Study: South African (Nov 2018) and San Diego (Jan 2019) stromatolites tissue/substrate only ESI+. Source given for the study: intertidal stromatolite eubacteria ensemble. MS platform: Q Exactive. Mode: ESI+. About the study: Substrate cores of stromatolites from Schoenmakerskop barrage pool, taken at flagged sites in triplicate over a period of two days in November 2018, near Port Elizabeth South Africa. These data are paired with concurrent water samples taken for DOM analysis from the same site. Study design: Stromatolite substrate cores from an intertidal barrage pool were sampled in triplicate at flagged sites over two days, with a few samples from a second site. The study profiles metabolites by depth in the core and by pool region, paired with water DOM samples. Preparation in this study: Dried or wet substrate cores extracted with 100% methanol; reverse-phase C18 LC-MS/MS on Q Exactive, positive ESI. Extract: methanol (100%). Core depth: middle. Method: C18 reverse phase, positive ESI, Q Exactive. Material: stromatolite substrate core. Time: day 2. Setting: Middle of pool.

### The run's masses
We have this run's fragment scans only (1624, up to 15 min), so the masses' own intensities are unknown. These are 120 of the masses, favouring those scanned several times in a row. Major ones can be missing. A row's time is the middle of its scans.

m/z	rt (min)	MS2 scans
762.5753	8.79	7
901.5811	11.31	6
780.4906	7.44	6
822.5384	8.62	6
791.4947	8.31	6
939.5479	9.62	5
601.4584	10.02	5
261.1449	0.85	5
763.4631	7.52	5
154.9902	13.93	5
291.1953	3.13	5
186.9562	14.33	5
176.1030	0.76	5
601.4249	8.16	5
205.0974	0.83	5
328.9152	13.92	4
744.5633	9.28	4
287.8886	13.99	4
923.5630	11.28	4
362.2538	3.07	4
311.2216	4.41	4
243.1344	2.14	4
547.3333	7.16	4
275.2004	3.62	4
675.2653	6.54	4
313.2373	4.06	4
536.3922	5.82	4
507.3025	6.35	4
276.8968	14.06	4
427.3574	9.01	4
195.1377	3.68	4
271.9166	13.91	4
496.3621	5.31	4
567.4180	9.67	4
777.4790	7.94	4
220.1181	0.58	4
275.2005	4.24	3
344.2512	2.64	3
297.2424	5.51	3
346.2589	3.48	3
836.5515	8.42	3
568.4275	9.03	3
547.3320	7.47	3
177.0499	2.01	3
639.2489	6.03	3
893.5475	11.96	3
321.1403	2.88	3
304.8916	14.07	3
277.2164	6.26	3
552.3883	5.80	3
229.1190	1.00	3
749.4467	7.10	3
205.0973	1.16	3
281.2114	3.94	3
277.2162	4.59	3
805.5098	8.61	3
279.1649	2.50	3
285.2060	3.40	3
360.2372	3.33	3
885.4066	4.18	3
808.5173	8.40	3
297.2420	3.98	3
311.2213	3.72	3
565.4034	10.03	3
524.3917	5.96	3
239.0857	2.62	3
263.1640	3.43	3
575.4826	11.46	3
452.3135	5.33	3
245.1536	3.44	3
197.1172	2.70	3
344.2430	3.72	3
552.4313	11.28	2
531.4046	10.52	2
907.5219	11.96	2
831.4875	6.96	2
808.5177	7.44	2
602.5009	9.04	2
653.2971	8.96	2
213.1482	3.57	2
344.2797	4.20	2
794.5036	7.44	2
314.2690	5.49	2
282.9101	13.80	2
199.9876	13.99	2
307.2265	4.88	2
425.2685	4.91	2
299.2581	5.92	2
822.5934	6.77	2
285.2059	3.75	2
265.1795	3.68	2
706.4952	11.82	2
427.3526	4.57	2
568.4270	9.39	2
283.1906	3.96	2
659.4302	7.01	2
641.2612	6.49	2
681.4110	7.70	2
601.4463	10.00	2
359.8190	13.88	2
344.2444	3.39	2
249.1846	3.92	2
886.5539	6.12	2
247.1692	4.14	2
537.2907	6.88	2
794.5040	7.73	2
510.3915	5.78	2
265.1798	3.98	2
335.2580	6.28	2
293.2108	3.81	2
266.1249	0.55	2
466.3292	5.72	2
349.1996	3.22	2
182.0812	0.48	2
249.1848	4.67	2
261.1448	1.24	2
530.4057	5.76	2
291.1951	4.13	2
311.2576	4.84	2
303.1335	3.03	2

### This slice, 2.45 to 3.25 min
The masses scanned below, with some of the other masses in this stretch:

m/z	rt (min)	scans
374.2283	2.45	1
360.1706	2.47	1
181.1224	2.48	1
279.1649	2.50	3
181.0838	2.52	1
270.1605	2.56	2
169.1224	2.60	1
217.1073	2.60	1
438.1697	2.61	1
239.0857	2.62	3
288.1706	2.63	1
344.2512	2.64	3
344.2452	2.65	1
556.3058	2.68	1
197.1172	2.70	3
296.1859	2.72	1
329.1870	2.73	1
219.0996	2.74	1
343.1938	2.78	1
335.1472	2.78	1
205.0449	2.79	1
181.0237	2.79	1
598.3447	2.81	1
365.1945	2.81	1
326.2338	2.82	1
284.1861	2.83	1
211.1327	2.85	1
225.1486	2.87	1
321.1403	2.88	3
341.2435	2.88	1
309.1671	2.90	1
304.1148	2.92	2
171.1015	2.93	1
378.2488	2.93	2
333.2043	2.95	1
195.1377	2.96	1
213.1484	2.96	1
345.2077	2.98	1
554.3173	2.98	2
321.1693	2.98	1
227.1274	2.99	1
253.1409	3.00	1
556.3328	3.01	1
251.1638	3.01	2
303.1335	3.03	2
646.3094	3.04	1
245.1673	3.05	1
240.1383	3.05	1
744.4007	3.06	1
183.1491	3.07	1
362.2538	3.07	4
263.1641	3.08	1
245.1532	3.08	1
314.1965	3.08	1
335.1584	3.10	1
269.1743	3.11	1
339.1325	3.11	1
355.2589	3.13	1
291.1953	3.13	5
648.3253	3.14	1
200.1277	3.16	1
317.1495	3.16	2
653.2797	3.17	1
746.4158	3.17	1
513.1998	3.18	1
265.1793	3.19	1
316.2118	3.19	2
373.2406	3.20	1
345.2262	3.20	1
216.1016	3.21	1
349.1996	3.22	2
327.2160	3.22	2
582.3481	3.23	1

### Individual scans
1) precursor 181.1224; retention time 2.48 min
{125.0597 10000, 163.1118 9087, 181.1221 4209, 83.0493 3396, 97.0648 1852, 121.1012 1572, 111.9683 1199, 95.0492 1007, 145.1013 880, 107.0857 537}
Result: Ion formula C11H17O2+; adduct and structure open.
Fragment ions: 83.0493 C5H7O+ | 95.0492 C6H7O+ | 97.0648 C6H9O+ | 107.0857 C8H11+ | 125.0597 C7H9O2+ | 145.1013 C11H13+ | 163.1118 C11H15O+ | 181.1221 precursor

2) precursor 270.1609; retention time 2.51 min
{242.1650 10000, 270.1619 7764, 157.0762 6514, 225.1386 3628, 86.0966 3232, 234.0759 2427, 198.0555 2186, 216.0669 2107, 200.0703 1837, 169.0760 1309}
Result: Neutral losses: CO to 242.1650, CH3NO to 225.1386. Low-mass fragments fit 157.0762 C10H9N2+, 86.0966 C5H12N+. Possible markers: 86.0966 (leucine or isoleucine immonium). Candidate ion formulas, none certain: C16H20N3O+ 0.16. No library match.

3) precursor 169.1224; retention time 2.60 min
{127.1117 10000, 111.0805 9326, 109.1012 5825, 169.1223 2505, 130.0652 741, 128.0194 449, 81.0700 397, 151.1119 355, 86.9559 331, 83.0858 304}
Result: Ion formula C10H17O2+; adduct and structure open.
Fragment ions: 109.1012 C8H13+ | 111.0805 C7H11O+ | 127.1117 C8H15O+ | 169.1223 precursor

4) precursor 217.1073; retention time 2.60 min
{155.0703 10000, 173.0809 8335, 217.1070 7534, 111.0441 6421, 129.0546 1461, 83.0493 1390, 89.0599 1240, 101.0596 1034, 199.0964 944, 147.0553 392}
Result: Ion formula C10H17O5+; adduct and structure open.
Fragment ions: 83.0493 C5H7O+ | 89.0599 C4H9O2+ | 101.0596 C5H9O2+ | 111.0441 C6H7O2+ | 129.0546 C6H9O3+ | 155.0703 C8H11O3+ | 173.0809 C8H13O4+ | 199.0964 C10H15O4+ | 217.1070 precursor

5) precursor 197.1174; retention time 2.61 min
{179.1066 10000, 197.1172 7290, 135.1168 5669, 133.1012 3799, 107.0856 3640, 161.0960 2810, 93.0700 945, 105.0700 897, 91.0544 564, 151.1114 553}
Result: [M+H]+ of Loliolide (C11H16O3); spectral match. C1=C2C(C)(C)CC(O)CC2(C)OC1=O.
Fragment ions: 91.0544 C7H7+ | 93.0700 C7H9+ | 105.0700 C8H9+ | 107.0856 C8H11+ | 133.1012 C10H13+ | 135.1168 C10H15+ | 151.1114 C10H15O+ | 161.0960 C11H13O+ | 179.1066 C11H15O2+ | 197.1172 precursor

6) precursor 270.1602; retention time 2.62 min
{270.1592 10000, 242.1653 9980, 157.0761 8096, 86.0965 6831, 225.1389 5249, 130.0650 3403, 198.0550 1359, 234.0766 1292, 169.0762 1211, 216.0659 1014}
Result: Ion formula C16H20N3O+; adduct and structure open.
Fragment ions: 86.0965 C5H12N+ | 130.0650 C9H8N+ | 157.0761 C10H9N2+ | 169.0762 C11H9N2+ | 225.1389 C15H17N2+ | 242.1653 C15H20N3+ | 270.1592 precursor

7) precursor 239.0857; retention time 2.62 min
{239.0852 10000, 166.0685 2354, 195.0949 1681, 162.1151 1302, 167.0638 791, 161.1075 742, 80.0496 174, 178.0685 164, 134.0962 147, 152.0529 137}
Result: Ion formula C11H15N2O2S+; adduct and structure open.
Fragment ions: 80.0496 C5H6N+ | 134.0962 C9H12N+ | 152.0529 C8H10NS+ | 161.1075 C10H13N2+ | 162.1151 C10H14N2+• | 166.0685 C9H12NS+ | 167.0638 C8H11N2S+ | 178.0685 C10H12NS+ | 195.0949 C10H15N2S+ | 239.0852 precursor

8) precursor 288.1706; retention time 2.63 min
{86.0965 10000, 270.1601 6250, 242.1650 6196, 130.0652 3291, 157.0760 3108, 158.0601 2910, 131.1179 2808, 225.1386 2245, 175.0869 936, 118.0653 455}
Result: C16H22N3O2+; most likely C16H21N3O2 as [M+H]+. No structure assigned.
Fragment ions: 86.0965 C5H12N+ | 118.0653 C8H8N+ | 130.0652 C9H8N+ | 131.1179 C6H15N2O+ | 157.0760 C10H9N2+ | 158.0601 C10H8NO+ | 175.0869 C10H11N2O+ | 225.1386 C15H17N2+ | 242.1650 C15H20N3+ | 270.1601 C16H20N3O+

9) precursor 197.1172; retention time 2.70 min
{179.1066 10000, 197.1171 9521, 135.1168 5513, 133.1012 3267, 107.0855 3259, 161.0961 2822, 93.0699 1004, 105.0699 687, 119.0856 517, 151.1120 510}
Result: Level 2: Loliolide | C11H16O3 | [M+H]+ | CC1(C)CC(O)CC2(C)OC(=O)C=C12.
Fragment ions: 93.0699 C7H9+ | 105.0699 C8H9+ | 107.0855 C8H11+ | 119.0856 C9H11+ | 133.1012 C10H13+ | 135.1168 C10H15+ | 151.1120 C10H15O+ | 161.0961 C11H13O+ | 179.1066 C11H15O2+ | 197.1171 precursor

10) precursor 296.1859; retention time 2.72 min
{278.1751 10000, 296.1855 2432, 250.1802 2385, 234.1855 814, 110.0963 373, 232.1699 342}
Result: Ion formula C16H26NO4+; adduct and structure open.
Fragment ions: 234.1855 C15H24NO+ | 250.1802 C15H24NO2+ | 278.1751 C16H24NO3+ | 296.1855 precursor
Chance of each structure for C16H25NO4 [M+H]+: CC(C)C1C(O)OC(=O)C1C1CCC2CN(C)C(=O)C21C 8% | CCCCCCCC1C(C(=O)O)=C(C)NC(C)=C1C(=O)O 6% | something else 86%

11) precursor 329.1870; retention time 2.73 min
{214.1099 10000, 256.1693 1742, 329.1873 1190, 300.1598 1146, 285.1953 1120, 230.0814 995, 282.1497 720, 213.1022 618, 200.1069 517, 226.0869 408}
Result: Candidate ion formulas, none certain: C19H25N2O3+ 0.12. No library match.

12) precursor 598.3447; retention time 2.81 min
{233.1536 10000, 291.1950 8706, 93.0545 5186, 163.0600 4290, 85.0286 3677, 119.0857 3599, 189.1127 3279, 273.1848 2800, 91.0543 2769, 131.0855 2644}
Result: Low-mass fragments fit 163.0600 C6H11O5+, 131.0855 C10H11+, 119.0857 C9H11+, 93.0545 C3H9O3+, 91.0543 C7H7+, 85.0286 C4H5O2+. Possible markers: 163.0600 (hexose oxonium), 91.0543 (benzyl or tropylium). Candidate ion formulas, none certain: C27H52NO13+ 0.11. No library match.

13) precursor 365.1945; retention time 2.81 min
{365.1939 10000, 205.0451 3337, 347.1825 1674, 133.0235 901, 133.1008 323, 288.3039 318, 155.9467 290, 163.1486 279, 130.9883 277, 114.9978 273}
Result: Ion formula probably C18H30NaO6+. A better scan would help confirm this.

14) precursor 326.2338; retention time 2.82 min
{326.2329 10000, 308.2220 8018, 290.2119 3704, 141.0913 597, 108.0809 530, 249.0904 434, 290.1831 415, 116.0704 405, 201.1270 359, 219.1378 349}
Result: Neutral losses: 2 H2O to 290.2119. Low-mass fragments fit 141.0913 C8H13O2+, 116.0704 C5H10NO2+, 108.0809 C7H10N+. Formula: undetermined. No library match.

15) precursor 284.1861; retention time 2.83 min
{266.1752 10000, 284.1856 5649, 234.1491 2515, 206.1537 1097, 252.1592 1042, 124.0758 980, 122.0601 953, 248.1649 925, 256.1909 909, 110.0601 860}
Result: Ion formula C15H26NO4+; adduct and structure open.
Fragment ions: 110.0601 C6H8NO+ | 122.0601 C7H8NO+ | 124.0758 C7H10NO+ | 206.1537 C13H20NO+ | 234.1491 C14H20NO2+ | 248.1649 C15H22NO2+ | 252.1592 C14H22NO3+ | 256.1909 C14H26NO3+ | 266.1752 C15H24NO3+ | 284.1856 precursor

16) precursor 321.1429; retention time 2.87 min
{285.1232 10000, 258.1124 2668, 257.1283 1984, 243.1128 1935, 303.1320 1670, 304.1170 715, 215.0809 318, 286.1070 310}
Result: C16H21N2O5+; most likely C16H20N2O5 as [M+H]+. No structure assigned.
Fragment ions: 243.1128 C14H15N2O2+ | 257.1283 C15H17N2O2+ | 258.1124 C15H16NO3+ | 285.1232 C16H17N2O3+ | 304.1170 C16H18NO5+

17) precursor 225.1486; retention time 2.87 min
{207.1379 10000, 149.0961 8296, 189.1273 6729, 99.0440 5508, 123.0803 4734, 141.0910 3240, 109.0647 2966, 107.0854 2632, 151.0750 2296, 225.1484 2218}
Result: C13H21O3+; most likely C13H20O3 as [M+H]+. No structure assigned.
Fragment ions: 99.0440 C5H7O2+ | 107.0854 C8H11+ | 109.0647 C7H9O+ | 123.0803 C8H11O+ | 141.0910 C8H13O2+ | 149.0961 C10H13O+ | 151.0750 C9H11O2+ | 189.1273 C13H17O+ | 207.1379 C13H19O2+ | 225.1484 precursor

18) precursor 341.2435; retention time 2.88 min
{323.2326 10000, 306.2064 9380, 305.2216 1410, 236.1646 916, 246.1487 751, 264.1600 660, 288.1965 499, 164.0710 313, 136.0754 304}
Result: Ion formula C18H33N2O4+; adduct and structure open.
Fragment ions: 236.1646 C14H22NO2+ | 246.1487 C15H20NO2+ | 264.1600 C15H22NO3+ | 288.1965 C18H26NO2+ | 305.2216 C18H29N2O2+ | 306.2064 C18H28NO3+ | 323.2326 C18H31N2O3+

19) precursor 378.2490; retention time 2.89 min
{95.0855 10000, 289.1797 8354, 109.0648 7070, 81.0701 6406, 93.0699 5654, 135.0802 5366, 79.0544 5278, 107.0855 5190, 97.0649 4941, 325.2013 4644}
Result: C18H36NO7+; most likely C18H32O7 as [M+NH4]+. No structure assigned.
Fragment ions: 79.0544 C6H7+ | 81.0701 C6H9+ | 93.0699 C7H9+ | 95.0855 C7H11+ | 97.0649 C6H9O+ | 107.0855 C8H11+ | 109.0648 C7H9O+ | 135.0802 C9H11O+ | 289.1797 C18H25O3+ | 325.2013 C18H29O5+

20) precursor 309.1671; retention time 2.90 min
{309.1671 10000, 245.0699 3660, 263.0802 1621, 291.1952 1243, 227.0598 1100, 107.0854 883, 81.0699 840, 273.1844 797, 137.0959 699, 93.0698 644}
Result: Ion formula probably C15H26NaO5+. The call may need more than this one scan.
Fragment ions: 81.0699 C6H9+ | 93.0698 C7H9+ | 107.0854 C8H11+ | 137.0959 C9H13O+ | 309.1671 precursor

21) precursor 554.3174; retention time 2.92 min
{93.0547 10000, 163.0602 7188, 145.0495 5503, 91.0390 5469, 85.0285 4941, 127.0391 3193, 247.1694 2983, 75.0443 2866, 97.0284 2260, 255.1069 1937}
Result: C25H48NO12+; most likely C25H44O12 as [M+NH4]+. No structure assigned.
Fragment ions: 75.0443 C3H7O2+ | 85.0285 C4H5O2+ | 91.0390 C3H7O3+ | 93.0547 C3H9O3+ | 97.0284 C5H5O2+ | 127.0391 C6H7O3+ | 145.0495 C6H9O4+ | 163.0602 C6H11O5+ | 247.1694 C16H23O2+ | 255.1069 C9H19O8+

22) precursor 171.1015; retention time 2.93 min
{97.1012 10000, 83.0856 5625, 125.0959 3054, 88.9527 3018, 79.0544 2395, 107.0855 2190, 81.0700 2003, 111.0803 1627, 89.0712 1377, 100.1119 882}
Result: Ion formula C9H15O3+; adduct and structure open.
Fragment ions: 79.0544 C6H7+ | 81.0700 C6H9+ | 83.0856 C6H11+ | 97.1012 C7H13+ | 107.0855 C8H11+ | 111.0803 C7H11O+ | 125.0959 C8H13O+

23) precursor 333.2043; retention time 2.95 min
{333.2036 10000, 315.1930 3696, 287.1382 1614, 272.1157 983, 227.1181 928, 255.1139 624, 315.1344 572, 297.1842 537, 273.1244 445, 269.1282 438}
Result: Neutral losses: H2O to 315.1930, 2 H2O to 297.1842. Formula: undetermined. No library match.

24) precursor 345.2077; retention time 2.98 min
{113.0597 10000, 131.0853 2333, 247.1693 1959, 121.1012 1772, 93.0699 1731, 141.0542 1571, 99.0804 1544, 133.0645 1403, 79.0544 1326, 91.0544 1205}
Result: Low-mass fragments fit 141.0542 C7H9O3+, 131.0853 C10H11+, 113.0597 C6H9O2+, 99.0804 C6H11O+, 93.0699 C7H9+, 91.0544 C7H7+, 79.0544 C6H7+. Formula: undetermined. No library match.

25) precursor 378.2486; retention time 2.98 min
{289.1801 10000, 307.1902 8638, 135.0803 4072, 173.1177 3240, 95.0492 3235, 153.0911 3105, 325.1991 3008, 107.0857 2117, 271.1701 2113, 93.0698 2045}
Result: C18H36NO7+; most likely C18H32O7 as [M+NH4]+. No structure assigned.
Fragment ions: 93.0698 C7H9+ | 95.0492 C6H7O+ | 107.0857 C8H11+ | 135.0803 C9H11O+ | 153.0911 C9H13O2+ | 173.1177 C9H17O3+ | 289.1801 C18H25O3+ | 307.1902 C18H27O4+

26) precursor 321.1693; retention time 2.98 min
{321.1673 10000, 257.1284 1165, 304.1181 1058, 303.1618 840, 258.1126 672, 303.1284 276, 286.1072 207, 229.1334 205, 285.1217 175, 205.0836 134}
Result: Formula: undetermined. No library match.

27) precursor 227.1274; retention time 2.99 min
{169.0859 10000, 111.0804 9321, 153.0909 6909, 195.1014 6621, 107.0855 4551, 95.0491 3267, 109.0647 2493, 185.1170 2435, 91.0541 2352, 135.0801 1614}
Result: C12H19O4+; most likely C12H18O4 as [M+H]+. No structure assigned. Likely class: Keto acids and derivatives.
Fragment ions: 91.0541 C7H7+ | 95.0491 C6H7O+ | 107.0855 C8H11+ | 109.0647 C7H9O+ | 111.0804 C7H11O+ | 135.0801 C9H11O+ | 153.0909 C9H13O2+ | 169.0859 C9H13O3+ | 185.1170 C10H17O3+ | 195.1014 C11H15O3+

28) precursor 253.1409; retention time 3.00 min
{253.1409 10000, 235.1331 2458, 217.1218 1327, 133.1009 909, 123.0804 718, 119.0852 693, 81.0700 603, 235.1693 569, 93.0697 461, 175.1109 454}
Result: Ion formula probably C12H22NaO4+. The call may need more than this one scan.
Fragment ions: 81.0700 C6H9+ | 93.0697 C7H9+ | 119.0852 C9H11+ | 123.0804 C8H11O+ | 133.1009 C10H13+ | 175.1109 C12H15O+ | 253.1409 precursor

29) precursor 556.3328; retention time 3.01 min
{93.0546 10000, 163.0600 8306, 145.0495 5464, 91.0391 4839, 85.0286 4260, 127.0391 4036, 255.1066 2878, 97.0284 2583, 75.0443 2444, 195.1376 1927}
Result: C25H50NO12+; most likely C25H46O12 as [M+NH4]+. No structure assigned.
Fragment ions: 75.0443 C3H7O2+ | 85.0286 C4H5O2+ | 91.0391 C3H7O3+ | 93.0546 C3H9O3+ | 97.0284 C5H5O2+ | 127.0391 C6H7O3+ | 145.0495 C6H9O4+ | 163.0600 C6H11O5+ | 195.1376 C12H19O2+ | 255.1066 C9H19O8+

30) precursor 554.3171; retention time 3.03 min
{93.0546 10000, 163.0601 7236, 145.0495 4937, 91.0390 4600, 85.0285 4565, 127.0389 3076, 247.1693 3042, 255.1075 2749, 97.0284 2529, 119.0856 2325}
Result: C25H48NO12+; most likely C25H44O12 as [M+NH4]+. No structure assigned.
Fragment ions: 85.0285 C4H5O2+ | 91.0390 C3H7O3+ | 93.0546 C3H9O3+ | 97.0284 C5H5O2+ | 119.0856 C9H11+ | 127.0389 C6H7O3+ | 145.0495 C6H9O4+ | 163.0601 C6H11O5+ | 247.1693 C16H23O2+ | 255.1075 C9H19O8+

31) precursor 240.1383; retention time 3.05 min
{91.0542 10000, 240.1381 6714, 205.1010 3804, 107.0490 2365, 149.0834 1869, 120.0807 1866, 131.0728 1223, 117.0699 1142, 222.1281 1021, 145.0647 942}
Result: Tentatively 3-amino-1,4-diphenylbutan-2-one, NC(Cc1ccccc1)C(=O)Cc1ccccc1 (C16H17NO, [M+H]+).
Fragment ions: 91.0542 C7H7+ | 107.0490 C7H7O+ | 117.0699 C9H9+ | 120.0807 C8H10N+ | 131.0728 C9H9N+• | 145.0647 C10H9O+ | 149.0834 C9H11NO+• | 205.1010 C16H13+ | 222.1281 C16H16N+ | 240.1381 precursor
Chance of each structure for C16H17NO [M+H]+: 3-amino-1,4-diphenylbutan-2-one, NC(Cc1ccccc1)C(=O)Cc1ccccc1 50% | something else 50%

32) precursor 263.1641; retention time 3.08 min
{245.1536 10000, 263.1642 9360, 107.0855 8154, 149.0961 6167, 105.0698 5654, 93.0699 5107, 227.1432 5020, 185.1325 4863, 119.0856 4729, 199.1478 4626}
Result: Ion formula C16H23O3+; adduct and structure open.
Fragment ions: 93.0699 C7H9+ | 105.0698 C8H9+ | 107.0855 C8H11+ | 119.0856 C9H11+ | 149.0961 C10H13O+ | 185.1325 C14H17+ | 199.1478 C15H19+ | 227.1432 C16H19O+ | 245.1536 C16H21O2+ | 263.1642 precursor

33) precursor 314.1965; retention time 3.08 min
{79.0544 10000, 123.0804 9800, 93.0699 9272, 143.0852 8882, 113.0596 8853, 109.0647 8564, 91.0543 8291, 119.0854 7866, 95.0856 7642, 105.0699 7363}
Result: C16H28NO5+; most likely C16H24O5 as [M+NH4]+. No structure assigned.
Fragment ions: 79.0544 C6H7+ | 91.0543 C7H7+ | 93.0699 C7H9+ | 95.0856 C7H11+ | 105.0699 C8H9+ | 109.0647 C7H9O+ | 113.0596 C6H9O2+ | 119.0854 C9H11+ | 123.0804 C8H11O+ | 143.0852 C11H11+

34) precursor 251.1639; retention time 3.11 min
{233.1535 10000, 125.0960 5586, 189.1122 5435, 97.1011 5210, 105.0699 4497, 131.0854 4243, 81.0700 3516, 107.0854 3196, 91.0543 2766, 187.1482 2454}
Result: Ion formula C15H23O3+; adduct and structure open.
Fragment ions: 81.0700 C6H9+ | 91.0543 C7H7+ | 97.1011 C7H13+ | 105.0699 C8H9+ | 107.0854 C8H11+ | 125.0960 C8H13O+ | 131.0854 C10H11+ | 187.1482 C14H19+ | 233.1535 C15H21O2+

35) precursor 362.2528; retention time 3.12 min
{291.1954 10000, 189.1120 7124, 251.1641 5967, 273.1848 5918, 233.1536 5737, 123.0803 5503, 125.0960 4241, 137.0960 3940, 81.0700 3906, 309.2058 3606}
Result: C18H36NO6+; most likely C18H32O6 as [M+NH4]+. No structure assigned.
Fragment ions: 81.0700 C6H9+ | 123.0803 C8H11O+ | 125.0960 C8H13O+ | 137.0960 C9H13O+ | 189.1120 C9H17O4+ | 233.1536 C15H21O2+ | 251.1641 C15H23O3+ | 273.1848 C18H25O2+ | 291.1954 C18H27O3+ | 309.2058 C18H29O4+
Chance of each structure for C18H32O6 [M+NH4]+: FA 18:2+4O, CCC(O)C1CC(O)C(C=CC(O)CCCCCCCC(=O)O)O1 6% | delta14-10-PhytoF, CCC(O)C=CC1OC(C(O)CCCCCCCC(=O)O)CC1O 5% | delta14-9-PhytoF, CCC(O)C=CC(O)C1CC(O)C(CCCCCCCC(=O)O)O1 4% | delta10-13-PhytoF, CCC1OC(C(O)C=CC(O)CCCCCCCC(=O)O)CC1O 3% | something else 82%

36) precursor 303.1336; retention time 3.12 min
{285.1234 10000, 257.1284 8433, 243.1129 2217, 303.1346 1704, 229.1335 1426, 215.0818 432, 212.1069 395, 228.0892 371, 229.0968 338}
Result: Ion formula C16H19N2O4+; adduct and structure open.
Fragment ions: 215.0818 C12H11N2O2+ | 229.1335 C14H17N2O+ | 243.1129 C14H15N2O2+ | 257.1284 C15H17N2O2+ | 285.1234 C16H17N2O3+ | 303.1346 precursor

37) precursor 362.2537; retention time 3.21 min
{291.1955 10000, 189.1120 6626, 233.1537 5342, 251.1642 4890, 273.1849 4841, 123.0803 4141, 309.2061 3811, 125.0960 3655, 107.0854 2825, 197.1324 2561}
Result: C18H36NO6+; most likely C18H32O6 as [M+NH4]+. No structure assigned.
Fragment ions: 107.0854 C8H11+ | 123.0803 C8H11O+ | 125.0960 C8H13O+ | 189.1120 C9H17O4+ | 197.1324 C15H17+ | 233.1537 C15H21O2+ | 251.1642 C15H23O3+ | 273.1849 C18H25O2+ | 291.1955 C18H27O3+ | 309.2061 C18H29O4+
Chance of each structure for C18H32O6 [M+NH4]+: FA 18:2+4O, CCC(O)C1CC(O)C(C=CC(O)CCCCCCCC(=O)O)O1 6% | delta14-10-PhytoF, CCC(O)C=CC1OC(C(O)CCCCCCCC(=O)O)CC1O 5% | delta14-9-PhytoF, CCC(O)C=CC(O)C1CC(O)C(CCCCCCCC(=O)O)O1 4% | delta10-13-PhytoF, CCC1OC(C(O)C=CC(O)CCCCCCCC(=O)O)CC1O 3% | something else 82%

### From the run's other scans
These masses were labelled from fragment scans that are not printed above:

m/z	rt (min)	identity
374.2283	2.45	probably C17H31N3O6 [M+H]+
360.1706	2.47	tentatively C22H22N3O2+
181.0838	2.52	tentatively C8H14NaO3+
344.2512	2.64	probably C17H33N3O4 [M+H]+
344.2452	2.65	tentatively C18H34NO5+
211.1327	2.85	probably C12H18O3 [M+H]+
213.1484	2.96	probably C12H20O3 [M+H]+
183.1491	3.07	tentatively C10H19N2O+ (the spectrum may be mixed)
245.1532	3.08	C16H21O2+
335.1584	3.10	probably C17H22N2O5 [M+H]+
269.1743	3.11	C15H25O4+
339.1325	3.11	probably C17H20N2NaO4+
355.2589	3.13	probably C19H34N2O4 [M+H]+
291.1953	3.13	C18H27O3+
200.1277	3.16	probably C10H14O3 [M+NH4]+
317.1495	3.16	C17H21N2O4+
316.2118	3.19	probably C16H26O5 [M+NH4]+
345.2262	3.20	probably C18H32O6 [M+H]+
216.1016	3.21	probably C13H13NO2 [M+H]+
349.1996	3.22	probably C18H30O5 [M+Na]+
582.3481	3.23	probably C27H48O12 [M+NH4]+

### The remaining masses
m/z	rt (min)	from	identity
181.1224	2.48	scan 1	C11H17O2+
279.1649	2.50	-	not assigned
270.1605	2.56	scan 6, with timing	probably [M+H-H2O]+ of the molecule that gives 288.1706 (C16H21N3O2)
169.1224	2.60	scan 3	C10H17O2+
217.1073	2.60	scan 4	C10H17O5+
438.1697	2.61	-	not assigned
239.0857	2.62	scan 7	C11H15N2O2S+
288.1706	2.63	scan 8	probably C16H21N3O2 [M+H]+
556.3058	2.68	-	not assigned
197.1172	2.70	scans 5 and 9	putatively Loliolide, C11H16O3 [M+H]+
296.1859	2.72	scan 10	C16H26NO4+
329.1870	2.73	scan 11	not assigned
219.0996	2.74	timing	probably [M+Na]+ of the molecule that gives 197.1172 (putatively Loliolide)
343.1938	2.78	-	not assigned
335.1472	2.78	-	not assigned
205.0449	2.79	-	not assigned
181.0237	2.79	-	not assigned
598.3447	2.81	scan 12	not assigned
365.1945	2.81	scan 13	tentatively C18H30NaO6+
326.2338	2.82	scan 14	not assigned
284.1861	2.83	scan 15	C15H26NO4+
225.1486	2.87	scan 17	probably C13H20O3 [M+H]+
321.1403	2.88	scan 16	probably C16H20N2O5 [M+H]+
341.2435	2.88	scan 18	C18H33N2O4+
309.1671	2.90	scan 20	tentatively C15H26NaO5+
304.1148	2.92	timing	probably [M+H-NH3]+ of the molecule that gives 321.1403 (C16H20N2O5)
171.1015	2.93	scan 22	C9H15O3+
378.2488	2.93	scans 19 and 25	probably C18H32O7 [M+NH4]+
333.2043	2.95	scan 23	not assigned
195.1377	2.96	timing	probably [M+H-H2O]+ of the molecule that gives 213.1484 (C12H20O3)
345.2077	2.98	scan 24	not assigned
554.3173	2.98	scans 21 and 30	probably C25H44O12 [M+NH4]+
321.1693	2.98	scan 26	not assigned
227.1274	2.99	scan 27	probably C12H18O4 [M+H]+
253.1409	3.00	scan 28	tentatively C12H22NaO4+
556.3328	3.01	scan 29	probably C25H46O12 [M+NH4]+
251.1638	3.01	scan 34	C15H23O3+
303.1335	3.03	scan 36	C16H19N2O4+
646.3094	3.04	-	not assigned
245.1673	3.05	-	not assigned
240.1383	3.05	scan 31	tentatively 3-amino-1,4-diphenylbutan-2-one, C16H17NO [M+H]+
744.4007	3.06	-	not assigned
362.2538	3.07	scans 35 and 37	probably C18H32O6 [M+NH4]+
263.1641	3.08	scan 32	C16H23O3+
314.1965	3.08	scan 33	probably C16H24O5 [M+NH4]+
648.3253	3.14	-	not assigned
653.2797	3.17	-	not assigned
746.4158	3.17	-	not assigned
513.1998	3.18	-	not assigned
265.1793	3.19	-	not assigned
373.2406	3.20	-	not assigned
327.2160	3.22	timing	probably [M+H-H2O]+ of the molecule that gives 345.2262 (C18H32O6)

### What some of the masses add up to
- At 2.63 min, 2 masses probably come from one molecule, C16H21N3O2: 288.1706 [M+H]+ and 270.1605 [M+H-H2O]+.
- At 2.70 min, 2 masses probably come from one molecule, putatively Loliolide (C11H16O3): 197.1172 [M+H]+ and 219.0996 [M+Na]+.
- At 2.88 min, 2 masses probably come from one molecule, C16H20N2O5: 321.1403 [M+H]+ and 304.1148 [M+H-NH3]+.
- At 2.96 min, 2 masses probably come from one molecule, C12H20O3: 213.1484 [M+H]+ and 195.1377 [M+H-H2O]+.
- At 3.20 min, 2 masses probably come from one molecule, C18H32O6: 345.2262 [M+H]+ and 327.2160 [M+H-H2O]+.